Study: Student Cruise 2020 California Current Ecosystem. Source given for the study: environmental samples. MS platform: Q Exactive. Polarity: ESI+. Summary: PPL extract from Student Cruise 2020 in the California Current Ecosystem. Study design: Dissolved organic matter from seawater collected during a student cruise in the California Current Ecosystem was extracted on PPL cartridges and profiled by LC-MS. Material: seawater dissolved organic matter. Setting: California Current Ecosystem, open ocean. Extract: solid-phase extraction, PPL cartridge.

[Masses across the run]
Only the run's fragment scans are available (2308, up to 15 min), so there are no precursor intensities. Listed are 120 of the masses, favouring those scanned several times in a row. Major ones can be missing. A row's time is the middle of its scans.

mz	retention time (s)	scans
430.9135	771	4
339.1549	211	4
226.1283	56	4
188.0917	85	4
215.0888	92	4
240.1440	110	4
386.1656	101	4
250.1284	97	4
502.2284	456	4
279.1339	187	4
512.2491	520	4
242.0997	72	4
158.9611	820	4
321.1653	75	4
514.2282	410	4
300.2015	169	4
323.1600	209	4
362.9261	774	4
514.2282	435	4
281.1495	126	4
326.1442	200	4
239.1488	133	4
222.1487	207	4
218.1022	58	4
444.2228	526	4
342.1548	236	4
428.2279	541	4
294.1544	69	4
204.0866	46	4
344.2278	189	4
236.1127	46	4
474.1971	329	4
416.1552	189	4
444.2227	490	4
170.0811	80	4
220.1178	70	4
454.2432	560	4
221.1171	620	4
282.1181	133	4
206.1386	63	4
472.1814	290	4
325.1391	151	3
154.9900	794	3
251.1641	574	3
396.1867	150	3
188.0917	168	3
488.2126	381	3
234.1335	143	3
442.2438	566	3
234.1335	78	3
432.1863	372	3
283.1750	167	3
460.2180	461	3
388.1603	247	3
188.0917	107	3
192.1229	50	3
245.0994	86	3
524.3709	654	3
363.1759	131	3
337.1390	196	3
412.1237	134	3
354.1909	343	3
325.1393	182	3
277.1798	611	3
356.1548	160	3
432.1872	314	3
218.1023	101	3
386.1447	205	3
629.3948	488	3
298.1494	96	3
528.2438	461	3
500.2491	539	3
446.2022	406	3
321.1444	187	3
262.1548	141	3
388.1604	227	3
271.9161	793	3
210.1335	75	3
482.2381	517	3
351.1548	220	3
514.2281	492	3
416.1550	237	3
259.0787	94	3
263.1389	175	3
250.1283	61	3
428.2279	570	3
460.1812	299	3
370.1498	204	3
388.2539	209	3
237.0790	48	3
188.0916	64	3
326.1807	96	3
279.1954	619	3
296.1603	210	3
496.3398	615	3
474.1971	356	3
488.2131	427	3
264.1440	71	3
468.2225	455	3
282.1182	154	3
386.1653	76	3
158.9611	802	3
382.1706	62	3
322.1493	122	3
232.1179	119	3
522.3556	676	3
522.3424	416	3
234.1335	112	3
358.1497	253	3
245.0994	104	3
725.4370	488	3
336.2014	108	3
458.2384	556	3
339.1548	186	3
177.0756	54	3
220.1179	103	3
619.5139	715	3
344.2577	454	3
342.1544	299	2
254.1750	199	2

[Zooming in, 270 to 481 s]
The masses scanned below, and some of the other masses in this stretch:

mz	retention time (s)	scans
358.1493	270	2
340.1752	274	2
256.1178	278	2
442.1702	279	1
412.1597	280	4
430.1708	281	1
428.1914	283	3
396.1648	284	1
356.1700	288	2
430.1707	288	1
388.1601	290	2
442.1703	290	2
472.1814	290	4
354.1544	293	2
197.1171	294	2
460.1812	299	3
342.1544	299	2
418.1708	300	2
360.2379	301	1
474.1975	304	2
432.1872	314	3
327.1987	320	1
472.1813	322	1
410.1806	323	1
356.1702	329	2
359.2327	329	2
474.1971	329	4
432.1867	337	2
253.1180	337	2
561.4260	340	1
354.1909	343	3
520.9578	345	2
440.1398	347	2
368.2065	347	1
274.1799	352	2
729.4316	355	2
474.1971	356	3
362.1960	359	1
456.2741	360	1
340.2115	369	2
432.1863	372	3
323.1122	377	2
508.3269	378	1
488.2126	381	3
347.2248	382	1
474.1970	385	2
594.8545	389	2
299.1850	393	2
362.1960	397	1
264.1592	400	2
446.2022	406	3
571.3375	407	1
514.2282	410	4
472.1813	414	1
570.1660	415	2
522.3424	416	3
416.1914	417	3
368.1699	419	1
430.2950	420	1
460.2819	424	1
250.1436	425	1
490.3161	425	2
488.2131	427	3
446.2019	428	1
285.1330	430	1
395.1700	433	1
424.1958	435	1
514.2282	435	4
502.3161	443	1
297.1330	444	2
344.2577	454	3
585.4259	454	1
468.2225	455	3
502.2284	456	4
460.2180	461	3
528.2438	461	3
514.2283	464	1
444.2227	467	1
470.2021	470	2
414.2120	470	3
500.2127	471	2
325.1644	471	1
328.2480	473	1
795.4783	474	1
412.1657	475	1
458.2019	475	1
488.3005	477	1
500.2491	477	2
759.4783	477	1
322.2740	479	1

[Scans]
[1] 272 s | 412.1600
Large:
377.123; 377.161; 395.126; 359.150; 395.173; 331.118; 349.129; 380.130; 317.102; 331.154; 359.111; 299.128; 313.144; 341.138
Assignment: Composition C19H26NO9+; not identified further.

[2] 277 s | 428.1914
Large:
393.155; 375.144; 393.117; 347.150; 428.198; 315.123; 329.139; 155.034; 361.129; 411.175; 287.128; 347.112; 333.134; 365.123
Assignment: Mass differences fit H2O + NH3 to 393.155. Formula: undetermined. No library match.

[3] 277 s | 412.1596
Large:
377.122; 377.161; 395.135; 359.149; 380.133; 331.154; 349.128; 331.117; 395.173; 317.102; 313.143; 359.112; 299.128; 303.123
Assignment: Composition C19H26NO9+; not identified further.

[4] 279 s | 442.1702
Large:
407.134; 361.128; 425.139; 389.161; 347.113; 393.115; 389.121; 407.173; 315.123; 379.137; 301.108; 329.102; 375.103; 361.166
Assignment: Likely formula C20H24O10 ([M+NH4]+, ion C20H28NO10+).

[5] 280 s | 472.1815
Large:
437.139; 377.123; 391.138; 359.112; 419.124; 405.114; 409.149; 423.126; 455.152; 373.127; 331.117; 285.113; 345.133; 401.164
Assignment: Likely formula C21H26O11 ([M+NH4]+, ion C21H30NO11+).

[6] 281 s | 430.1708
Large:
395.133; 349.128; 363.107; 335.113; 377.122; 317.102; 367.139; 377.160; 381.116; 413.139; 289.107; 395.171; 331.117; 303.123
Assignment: Likely formula C19H24O10 ([M+NH4]+, ion C19H28NO10+).

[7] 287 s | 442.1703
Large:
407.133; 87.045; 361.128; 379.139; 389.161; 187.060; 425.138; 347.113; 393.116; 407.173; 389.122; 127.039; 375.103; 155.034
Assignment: Likely formula C20H24O10 ([M+NH4]+, ion C20H28NO10+). Confidence 0.99.
Peaks:
  m/z 87.045 C4H7O2+
  m/z 127.039 C6H7O3+
  m/z 155.034 C7H7O4+
  m/z 187.060 C8H11O5+
  m/z 347.113 C18H19O7+
  m/z 361.128 C19H21O7+
  m/z 379.139 C19H23O8+

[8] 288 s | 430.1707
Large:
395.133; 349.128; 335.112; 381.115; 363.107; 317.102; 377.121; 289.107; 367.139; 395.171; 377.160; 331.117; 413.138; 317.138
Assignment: Likely formula C19H24O10 ([M+NH4]+, ion C19H28NO10+).

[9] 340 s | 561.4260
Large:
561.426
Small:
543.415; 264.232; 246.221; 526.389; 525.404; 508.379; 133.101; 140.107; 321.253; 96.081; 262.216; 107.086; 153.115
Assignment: Composition C33H57N2O5+; not identified further. Confidence 1.00.
Peaks:
  m/z 96.081 C6H10N+
  m/z 107.086 C8H11+
  m/z 133.101 C10H13+
  m/z 140.107 C8H14NO+
  m/z 246.221 C17H28N+
  m/z 262.216 C17H28NO+
  m/z 264.232 C17H30NO+
  m/z 508.379 C33H50NO3+
  m/z 561.426 C33H57N2O5+ precursor

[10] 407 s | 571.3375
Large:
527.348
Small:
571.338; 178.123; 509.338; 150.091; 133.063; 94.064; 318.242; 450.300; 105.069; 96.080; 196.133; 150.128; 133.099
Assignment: Likely formula C32H46N2O7 ([M+H]+, ion C32H47N2O7+). Confidence 0.90.
Peaks:
  m/z 150.091 C9H12NO+
  m/z 150.128 C10H16N+
  m/z 178.123 C11H16NO+
  m/z 196.133 C11H18NO2+
  m/z 509.338 C31H45N2O4+
  m/z 527.348 C31H47N2O5+
  m/z 571.338 C32H47N2O7+ precursor

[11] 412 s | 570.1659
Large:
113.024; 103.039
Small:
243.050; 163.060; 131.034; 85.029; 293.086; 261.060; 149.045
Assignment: Likely formula C21H28O17 ([M+NH4]+, ion C21H32NO17+). Confidence 0.92. Class: Carboxylic acids and derivatives.
Peaks:
  m/z 85.029 C4H5O2+
  m/z 103.039 C4H7O3+
  m/z 113.024 C5H5O3+
  m/z 131.034 C5H7O4+
  m/z 163.060 C6H11O5+
  m/z 243.050 C10H11O7+

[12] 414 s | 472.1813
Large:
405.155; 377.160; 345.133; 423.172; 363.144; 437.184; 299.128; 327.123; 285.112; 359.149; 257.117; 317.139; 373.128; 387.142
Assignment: Likely formula C21H26O11 ([M+NH4]+, ion C21H30NO11+). Confidence 0.74.
Peaks:
  m/z 257.117 C16H17O3+
  m/z 299.128 C18H19O4+
  m/z 317.139 C18H21O5+
  m/z 327.123 C19H19O5+
  m/z 345.133 C19H21O6+
  m/z 373.128 C20H21O7+
  m/z 377.160 C20H25O7+

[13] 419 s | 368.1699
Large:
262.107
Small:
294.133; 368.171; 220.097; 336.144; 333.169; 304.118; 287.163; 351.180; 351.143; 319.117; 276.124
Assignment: Composition C18H26NO7+; not identified further. Confidence 1.00.
Peaks:
  m/z 220.097 C12H14NO3+
  m/z 262.107 C14H16NO4+
  m/z 304.118 C16H18NO5+
  m/z 336.144 C17H22NO6+
  m/z 368.171 C18H26NO7+ precursor

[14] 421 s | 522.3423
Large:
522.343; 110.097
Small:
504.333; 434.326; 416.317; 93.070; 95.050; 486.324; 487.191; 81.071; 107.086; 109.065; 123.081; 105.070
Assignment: Composition C29H48NO7+; not identified further. Confidence 0.99.
Peaks:
  m/z 81.071 C6H9+
  m/z 93.070 C7H9+
  m/z 95.050 C6H7O+
  m/z 105.070 C8H9+
  m/z 107.086 C8H11+
  m/z 109.065 C7H9O+
  m/z 110.097 C7H12N+
  m/z 123.081 C8H11O+
  m/z 416.317 C26H42NO3+
  m/z 486.324 C29H44NO5+
  m/z 504.333 C29H46NO6+
  m/z 522.343 C29H48NO7+ precursor

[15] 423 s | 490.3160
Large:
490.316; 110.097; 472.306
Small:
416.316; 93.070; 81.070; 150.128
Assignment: Composition C28H44NO6+; not identified further. Confidence 1.00.
Structure candidates for C28H43NO6 [M+H]+, most likely first:
  Borrelidin, CC1CC(C)CC(C)C(O)C(C#N)=CC=CCC(C2CCCC2C(=O)O)OC(=O)CC(O)C(C)C1, p=14%
  none of these, p=86%
Peaks:
  m/z 93.070 C7H9+
  m/z 110.097 C7H12N+
  m/z 490.316 C28H44NO6+ precursor

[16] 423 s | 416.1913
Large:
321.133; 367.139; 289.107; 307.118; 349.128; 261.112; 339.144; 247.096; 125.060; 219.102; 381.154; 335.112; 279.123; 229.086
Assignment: Likely formula C19H26O9 ([M+NH4]+, ion C19H30NO9+). Confidence 0.95.
Peaks:
  m/z 125.060 C7H9O2+
  m/z 219.102 C13H15O3+
  m/z 279.123 C15H19O5+
  m/z 289.107 C16H17O5+
  m/z 307.118 C16H19O6+
  m/z 321.133 C17H21O6+
  m/z 339.144 C17H23O7+
  m/z 367.139 C18H23O8+

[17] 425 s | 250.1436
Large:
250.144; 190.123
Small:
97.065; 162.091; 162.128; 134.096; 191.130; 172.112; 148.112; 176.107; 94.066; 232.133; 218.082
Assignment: Composition C14H20NO3+; not identified further. Confidence 1.00.
Peaks:
  m/z 94.066 C6H8N+
  m/z 97.065 C6H9O+
  m/z 134.096 C9H12N+
  m/z 148.112 C10H14N+
  m/z 162.091 C10H12NO+
  m/z 162.128 C11H16N+
  m/z 172.112 C12H14N+
  m/z 176.107 C11H14NO+
  m/z 190.123 C12H16NO+
  m/z 191.130 C12H17NO+•
  m/z 250.144 C14H20NO3+ precursor

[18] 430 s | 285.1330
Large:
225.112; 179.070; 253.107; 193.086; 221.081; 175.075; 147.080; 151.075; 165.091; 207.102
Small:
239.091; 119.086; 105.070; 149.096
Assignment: Likely formula C14H20O6 ([M+H]+, ion C14H21O6+). Confidence 0.99.
Peaks:
  m/z 105.070 C8H9+
  m/z 119.086 C9H11+
  m/z 147.080 C10H11O+
  m/z 149.096 C10H13O+
  m/z 151.075 C9H11O2+
  m/z 165.091 C10H13O2+
  m/z 175.075 C11H11O2+
  m/z 179.070 C10H11O3+
  m/z 193.086 C11H13O3+
  m/z 207.102 C12H15O3+
  m/z 221.081 C12H13O4+
  m/z 225.112 C12H17O4+
  m/z 239.091 C12H15O5+

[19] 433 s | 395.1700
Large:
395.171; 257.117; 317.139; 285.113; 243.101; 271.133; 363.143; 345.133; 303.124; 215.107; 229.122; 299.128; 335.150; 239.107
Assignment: Composition C20H27O8+; not identified further. Confidence 1.00.
Peaks:
  m/z 215.107 C14H15O2+
  m/z 229.122 C15H17O2+
  m/z 257.117 C16H17O3+
  m/z 271.133 C17H19O3+
  m/z 285.113 C17H17O4+
  m/z 299.128 C18H19O4+
  m/z 303.124 C17H19O5+
  m/z 317.139 C18H21O5+
  m/z 335.150 C18H23O6+
  m/z 345.133 C19H21O6+
  m/z 395.171 C20H27O8+ precursor

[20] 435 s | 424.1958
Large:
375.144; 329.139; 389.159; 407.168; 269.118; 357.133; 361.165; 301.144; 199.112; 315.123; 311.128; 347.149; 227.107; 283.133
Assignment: Likely formula C21H26O8 ([M+NH4]+, ion C21H30NO8+). Confidence 0.97.
Peaks:
  m/z 199.112 C14H15O+
  m/z 227.107 C15H15O2+
  m/z 283.133 C18H19O3+
  m/z 301.144 C18H21O4+
  m/z 311.128 C19H19O4+
  m/z 315.123 C18H19O5+
  m/z 329.139 C19H21O5+
  m/z 347.149 C19H23O6+
  m/z 361.165 C20H25O6+
  m/z 375.144 C20H23O7+

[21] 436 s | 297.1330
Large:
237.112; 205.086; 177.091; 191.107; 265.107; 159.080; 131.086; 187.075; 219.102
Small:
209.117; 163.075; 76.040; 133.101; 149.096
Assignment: Likely formula C15H20O6 ([M+H]+, ion C15H21O6+). Confidence 0.95.
Peaks:
  m/z 131.086 C10H11+
  m/z 133.101 C10H13+
  m/z 149.096 C10H13O+
  m/z 159.080 C11H11O+
  m/z 163.075 C10H11O2+
  m/z 177.091 C11H13O2+
  m/z 187.075 C12H11O2+
  m/z 191.107 C12H15O2+
  m/z 205.086 C12H13O3+
  m/z 209.117 C12H17O3+
  m/z 219.102 C13H15O3+
  m/z 237.112 C13H17O4+
  m/z 265.107 C14H17O5+

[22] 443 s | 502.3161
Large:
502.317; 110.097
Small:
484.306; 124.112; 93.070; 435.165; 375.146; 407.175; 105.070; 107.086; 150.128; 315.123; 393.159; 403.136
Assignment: Composition C29H44NO6+; not identified further. Confidence 0.98.
Peaks:
  m/z 93.070 C7H9+
  m/z 105.070 C8H9+
  m/z 107.086 C8H11+
  m/z 110.097 C7H12N+
  m/z 124.112 C8H14N+
  m/z 150.128 C10H16N+
  m/z 315.123 C18H19O5+
  m/z 502.317 C29H44NO6+ precursor

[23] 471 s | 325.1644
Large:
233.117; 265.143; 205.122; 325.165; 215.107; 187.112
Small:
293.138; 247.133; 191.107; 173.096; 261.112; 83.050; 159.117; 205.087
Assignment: Likely formula C17H24O6 ([M+H]+, ion C17H25O6+). Confidence 0.87.
Peaks:
  m/z 83.050 C5H7O+
  m/z 159.117 C12H15+
  m/z 173.096 C12H13O+
  m/z 187.112 C13H15O+
  m/z 191.107 C12H15O2+
  m/z 205.087 C12H13O3+
  m/z 205.122 C13H17O2+
  m/z 215.107 C14H15O2+
  m/z 233.117 C14H17O3+
  m/z 247.133 C15H19O3+
  m/z 261.112 C15H17O4+
  m/z 325.165 C17H25O6+ precursor

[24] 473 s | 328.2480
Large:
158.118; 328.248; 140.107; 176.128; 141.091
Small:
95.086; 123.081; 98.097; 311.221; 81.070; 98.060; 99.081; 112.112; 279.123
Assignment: [M+H]+ of C18H33NO4; a weak lead is CC(C)CC1NC(=O)CCCCCCCC(C)OC(=O)CC1O or something close to it. Confidence 0.55.
Peaks:
  m/z 81.070 C6H9+
  m/z 95.086 C7H11+
  m/z 98.060 C5H8NO+
  m/z 98.097 C6H12N+
  m/z 99.081 C6H11O+
  m/z 112.112 C7H14N+
  m/z 123.081 C8H11O+
  m/z 140.107 C8H14NO+
  m/z 141.091 C8H13O2+
  m/z 158.118 C8H16NO2+
  m/z 176.128 C8H18NO3+
  m/z 328.248 C18H34NO4+ precursor

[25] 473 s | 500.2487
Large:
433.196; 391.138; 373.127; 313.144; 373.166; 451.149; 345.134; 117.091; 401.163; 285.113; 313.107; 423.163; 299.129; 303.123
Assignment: Ion formula probably C24H38NO10+. This spectrum alone may not be enough to confirm it. Much of the strong signal is not assigned to this ion.

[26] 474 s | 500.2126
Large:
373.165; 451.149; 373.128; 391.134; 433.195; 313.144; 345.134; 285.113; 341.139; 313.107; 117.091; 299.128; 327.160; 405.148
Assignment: Ion formula probably C23H34NO11+. This ion alone may not settle the call.

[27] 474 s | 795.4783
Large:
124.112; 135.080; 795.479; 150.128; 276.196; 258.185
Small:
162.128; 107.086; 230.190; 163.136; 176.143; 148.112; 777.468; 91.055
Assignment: Low-mass fragments fit 150.128 C10H16N+, 135.080 C9H11O+, 124.112 C8H14N+, 107.086 C8H11+. Formula: undetermined. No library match.

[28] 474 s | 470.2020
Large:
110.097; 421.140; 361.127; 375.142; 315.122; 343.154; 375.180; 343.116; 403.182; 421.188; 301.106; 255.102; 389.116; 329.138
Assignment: Composition C22H32NO10+; not identified further.

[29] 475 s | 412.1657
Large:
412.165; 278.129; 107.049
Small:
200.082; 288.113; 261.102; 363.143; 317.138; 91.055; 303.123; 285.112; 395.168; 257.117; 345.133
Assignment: C25H21N3O3, seen as [M+H]+; assigned to Coelenteramide, O=C(Cc1ccc(O)cc1)Nc1ncc(-c2ccc(O)cc2)nc1Cc1ccccc1.

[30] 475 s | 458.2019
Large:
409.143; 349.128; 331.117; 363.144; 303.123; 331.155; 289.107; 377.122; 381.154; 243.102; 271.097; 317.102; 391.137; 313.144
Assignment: Likely formula C21H28O10 ([M+NH4]+, ion C21H32NO10+).

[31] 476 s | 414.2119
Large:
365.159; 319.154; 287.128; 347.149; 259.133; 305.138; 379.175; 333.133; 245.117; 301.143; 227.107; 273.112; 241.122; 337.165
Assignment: Likely formula C20H28O8 ([M+NH4]+, ion C20H32NO8+).

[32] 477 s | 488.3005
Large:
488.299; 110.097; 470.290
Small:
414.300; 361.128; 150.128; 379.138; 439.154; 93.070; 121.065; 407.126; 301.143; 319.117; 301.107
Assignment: Low-mass fragments fit 121.065 C8H9O+, 110.097 C7H12N+, 93.070 C7H9+. Formula: undetermined. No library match.

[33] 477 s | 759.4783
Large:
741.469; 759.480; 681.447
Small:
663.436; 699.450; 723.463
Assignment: Tentative formulas, best first: C42H67N2O10+ 0.78. The first would be C42H66N2O10 as [M+H]+. If C42H67N2O10+: assigned ions: 741.469 C42H65N2O9+, 699.450 C41H63O9+. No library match.

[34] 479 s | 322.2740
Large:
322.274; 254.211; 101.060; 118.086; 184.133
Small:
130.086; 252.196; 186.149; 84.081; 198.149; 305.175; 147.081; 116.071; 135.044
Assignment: Likely formula C20H35NO2 ([M+H]+, ion C20H36NO2+). Confidence 0.87.
Peaks:
  m/z 84.081 C5H10N+
  m/z 101.060 C5H9O2+
  m/z 116.071 C5H10NO2+
  m/z 118.086 C5H12NO2+
  m/z 130.086 C6H12NO2+
  m/z 135.044 C8H7O2+
  m/z 147.081 C10H11O+
  m/z 184.133 C10H18NO2+
  m/z 186.149 C10H20NO2+
  m/z 198.149 C11H20NO2+
  m/z 252.196 C15H26NO2+
  m/z 254.211 C15H28NO2+
  m/z 322.274 C20H36NO2+ precursor

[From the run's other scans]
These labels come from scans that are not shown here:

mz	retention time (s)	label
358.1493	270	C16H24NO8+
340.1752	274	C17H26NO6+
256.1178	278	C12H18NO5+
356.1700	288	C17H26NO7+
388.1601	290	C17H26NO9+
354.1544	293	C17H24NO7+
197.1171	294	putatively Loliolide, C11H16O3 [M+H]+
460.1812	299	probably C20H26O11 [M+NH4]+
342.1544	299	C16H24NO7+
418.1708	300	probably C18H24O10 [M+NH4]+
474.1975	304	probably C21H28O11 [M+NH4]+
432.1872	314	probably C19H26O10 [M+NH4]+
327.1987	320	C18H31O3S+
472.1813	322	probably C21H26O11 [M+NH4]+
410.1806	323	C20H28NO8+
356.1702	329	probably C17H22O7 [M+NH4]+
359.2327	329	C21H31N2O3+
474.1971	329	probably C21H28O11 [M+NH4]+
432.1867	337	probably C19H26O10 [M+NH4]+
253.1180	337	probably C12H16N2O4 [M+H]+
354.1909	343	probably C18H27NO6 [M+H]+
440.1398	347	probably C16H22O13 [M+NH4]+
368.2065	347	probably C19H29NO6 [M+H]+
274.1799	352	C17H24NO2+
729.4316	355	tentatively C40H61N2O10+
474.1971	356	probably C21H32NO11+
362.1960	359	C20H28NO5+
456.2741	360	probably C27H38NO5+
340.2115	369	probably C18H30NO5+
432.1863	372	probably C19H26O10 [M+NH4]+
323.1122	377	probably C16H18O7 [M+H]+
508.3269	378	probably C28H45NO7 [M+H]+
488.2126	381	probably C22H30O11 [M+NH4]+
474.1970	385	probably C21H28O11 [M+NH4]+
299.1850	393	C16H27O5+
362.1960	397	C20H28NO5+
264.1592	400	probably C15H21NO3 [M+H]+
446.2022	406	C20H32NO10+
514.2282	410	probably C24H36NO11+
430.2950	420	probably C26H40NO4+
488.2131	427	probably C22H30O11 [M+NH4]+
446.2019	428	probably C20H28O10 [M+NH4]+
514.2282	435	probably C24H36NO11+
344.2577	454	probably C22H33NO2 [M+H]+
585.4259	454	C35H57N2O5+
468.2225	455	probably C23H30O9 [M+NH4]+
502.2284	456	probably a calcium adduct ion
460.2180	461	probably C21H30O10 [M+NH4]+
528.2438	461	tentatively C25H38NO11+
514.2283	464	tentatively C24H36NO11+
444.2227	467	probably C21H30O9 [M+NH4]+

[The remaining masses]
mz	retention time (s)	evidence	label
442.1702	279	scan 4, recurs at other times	probably C20H24O10 [M+NH4]+ (perhaps background, or a peak's tail)
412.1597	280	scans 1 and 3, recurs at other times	probably C19H26NO9+ (perhaps background, or a peak's tail)
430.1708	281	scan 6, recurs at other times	probably C19H24O10 [M+NH4]+ (perhaps background, or a peak's tail)
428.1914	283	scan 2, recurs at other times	no label (perhaps background, or a peak's tail)
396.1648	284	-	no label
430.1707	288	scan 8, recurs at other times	probably C19H24O10 [M+NH4]+ (perhaps background, or a peak's tail)
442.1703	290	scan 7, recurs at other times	probably C20H24O10 [M+NH4]+ (perhaps background, or a peak's tail)
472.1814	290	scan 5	probably C21H26O11 [M+NH4]+
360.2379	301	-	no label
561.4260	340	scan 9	C33H57N2O5+
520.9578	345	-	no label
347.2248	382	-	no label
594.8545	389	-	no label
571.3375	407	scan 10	probably C32H46N2O7 [M+H]+
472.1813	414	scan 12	probably C21H26O11 [M+NH4]+
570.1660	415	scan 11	probably C21H28O17 [M+NH4]+
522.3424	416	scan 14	C29H48NO7+
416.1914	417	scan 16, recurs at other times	probably C19H26O9 [M+NH4]+ (perhaps background, or a peak's tail)
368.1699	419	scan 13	C18H26NO7+
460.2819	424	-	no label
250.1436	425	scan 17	C14H20NO3+
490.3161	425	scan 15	C28H44NO6+
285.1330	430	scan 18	probably C14H20O6 [M+H]+
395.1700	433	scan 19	C20H27O8+
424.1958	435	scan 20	probably C21H26O8 [M+NH4]+
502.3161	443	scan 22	C29H44NO6+
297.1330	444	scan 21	probably C15H20O6 [M+H]+
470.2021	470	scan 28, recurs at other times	probably C22H32NO10+ (perhaps background, or a peak's tail)
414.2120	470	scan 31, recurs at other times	probably C20H28O8 [M+NH4]+ (perhaps background, or a peak's tail)
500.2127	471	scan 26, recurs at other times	tentatively C23H34NO11+ (perhaps background, or a peak's tail)
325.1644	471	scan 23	probably C17H24O6 [M+H]+
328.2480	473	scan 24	tentatively CC(C)CC1NC(=O)CCCCCCCC(C)OC(=O)CC1O or an isomer, C18H33NO4 [M+H]+
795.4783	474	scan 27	no label
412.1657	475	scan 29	likely Coelenteramide, C25H21N3O3 [M+H]+
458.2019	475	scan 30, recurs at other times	probably C21H28O10 [M+NH4]+ (perhaps background, or a peak's tail)
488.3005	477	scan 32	no label
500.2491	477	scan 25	tentatively C24H38NO10+ (the spectrum may be mixed)
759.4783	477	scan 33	no label
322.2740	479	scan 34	probably C20H35NO2 [M+H]+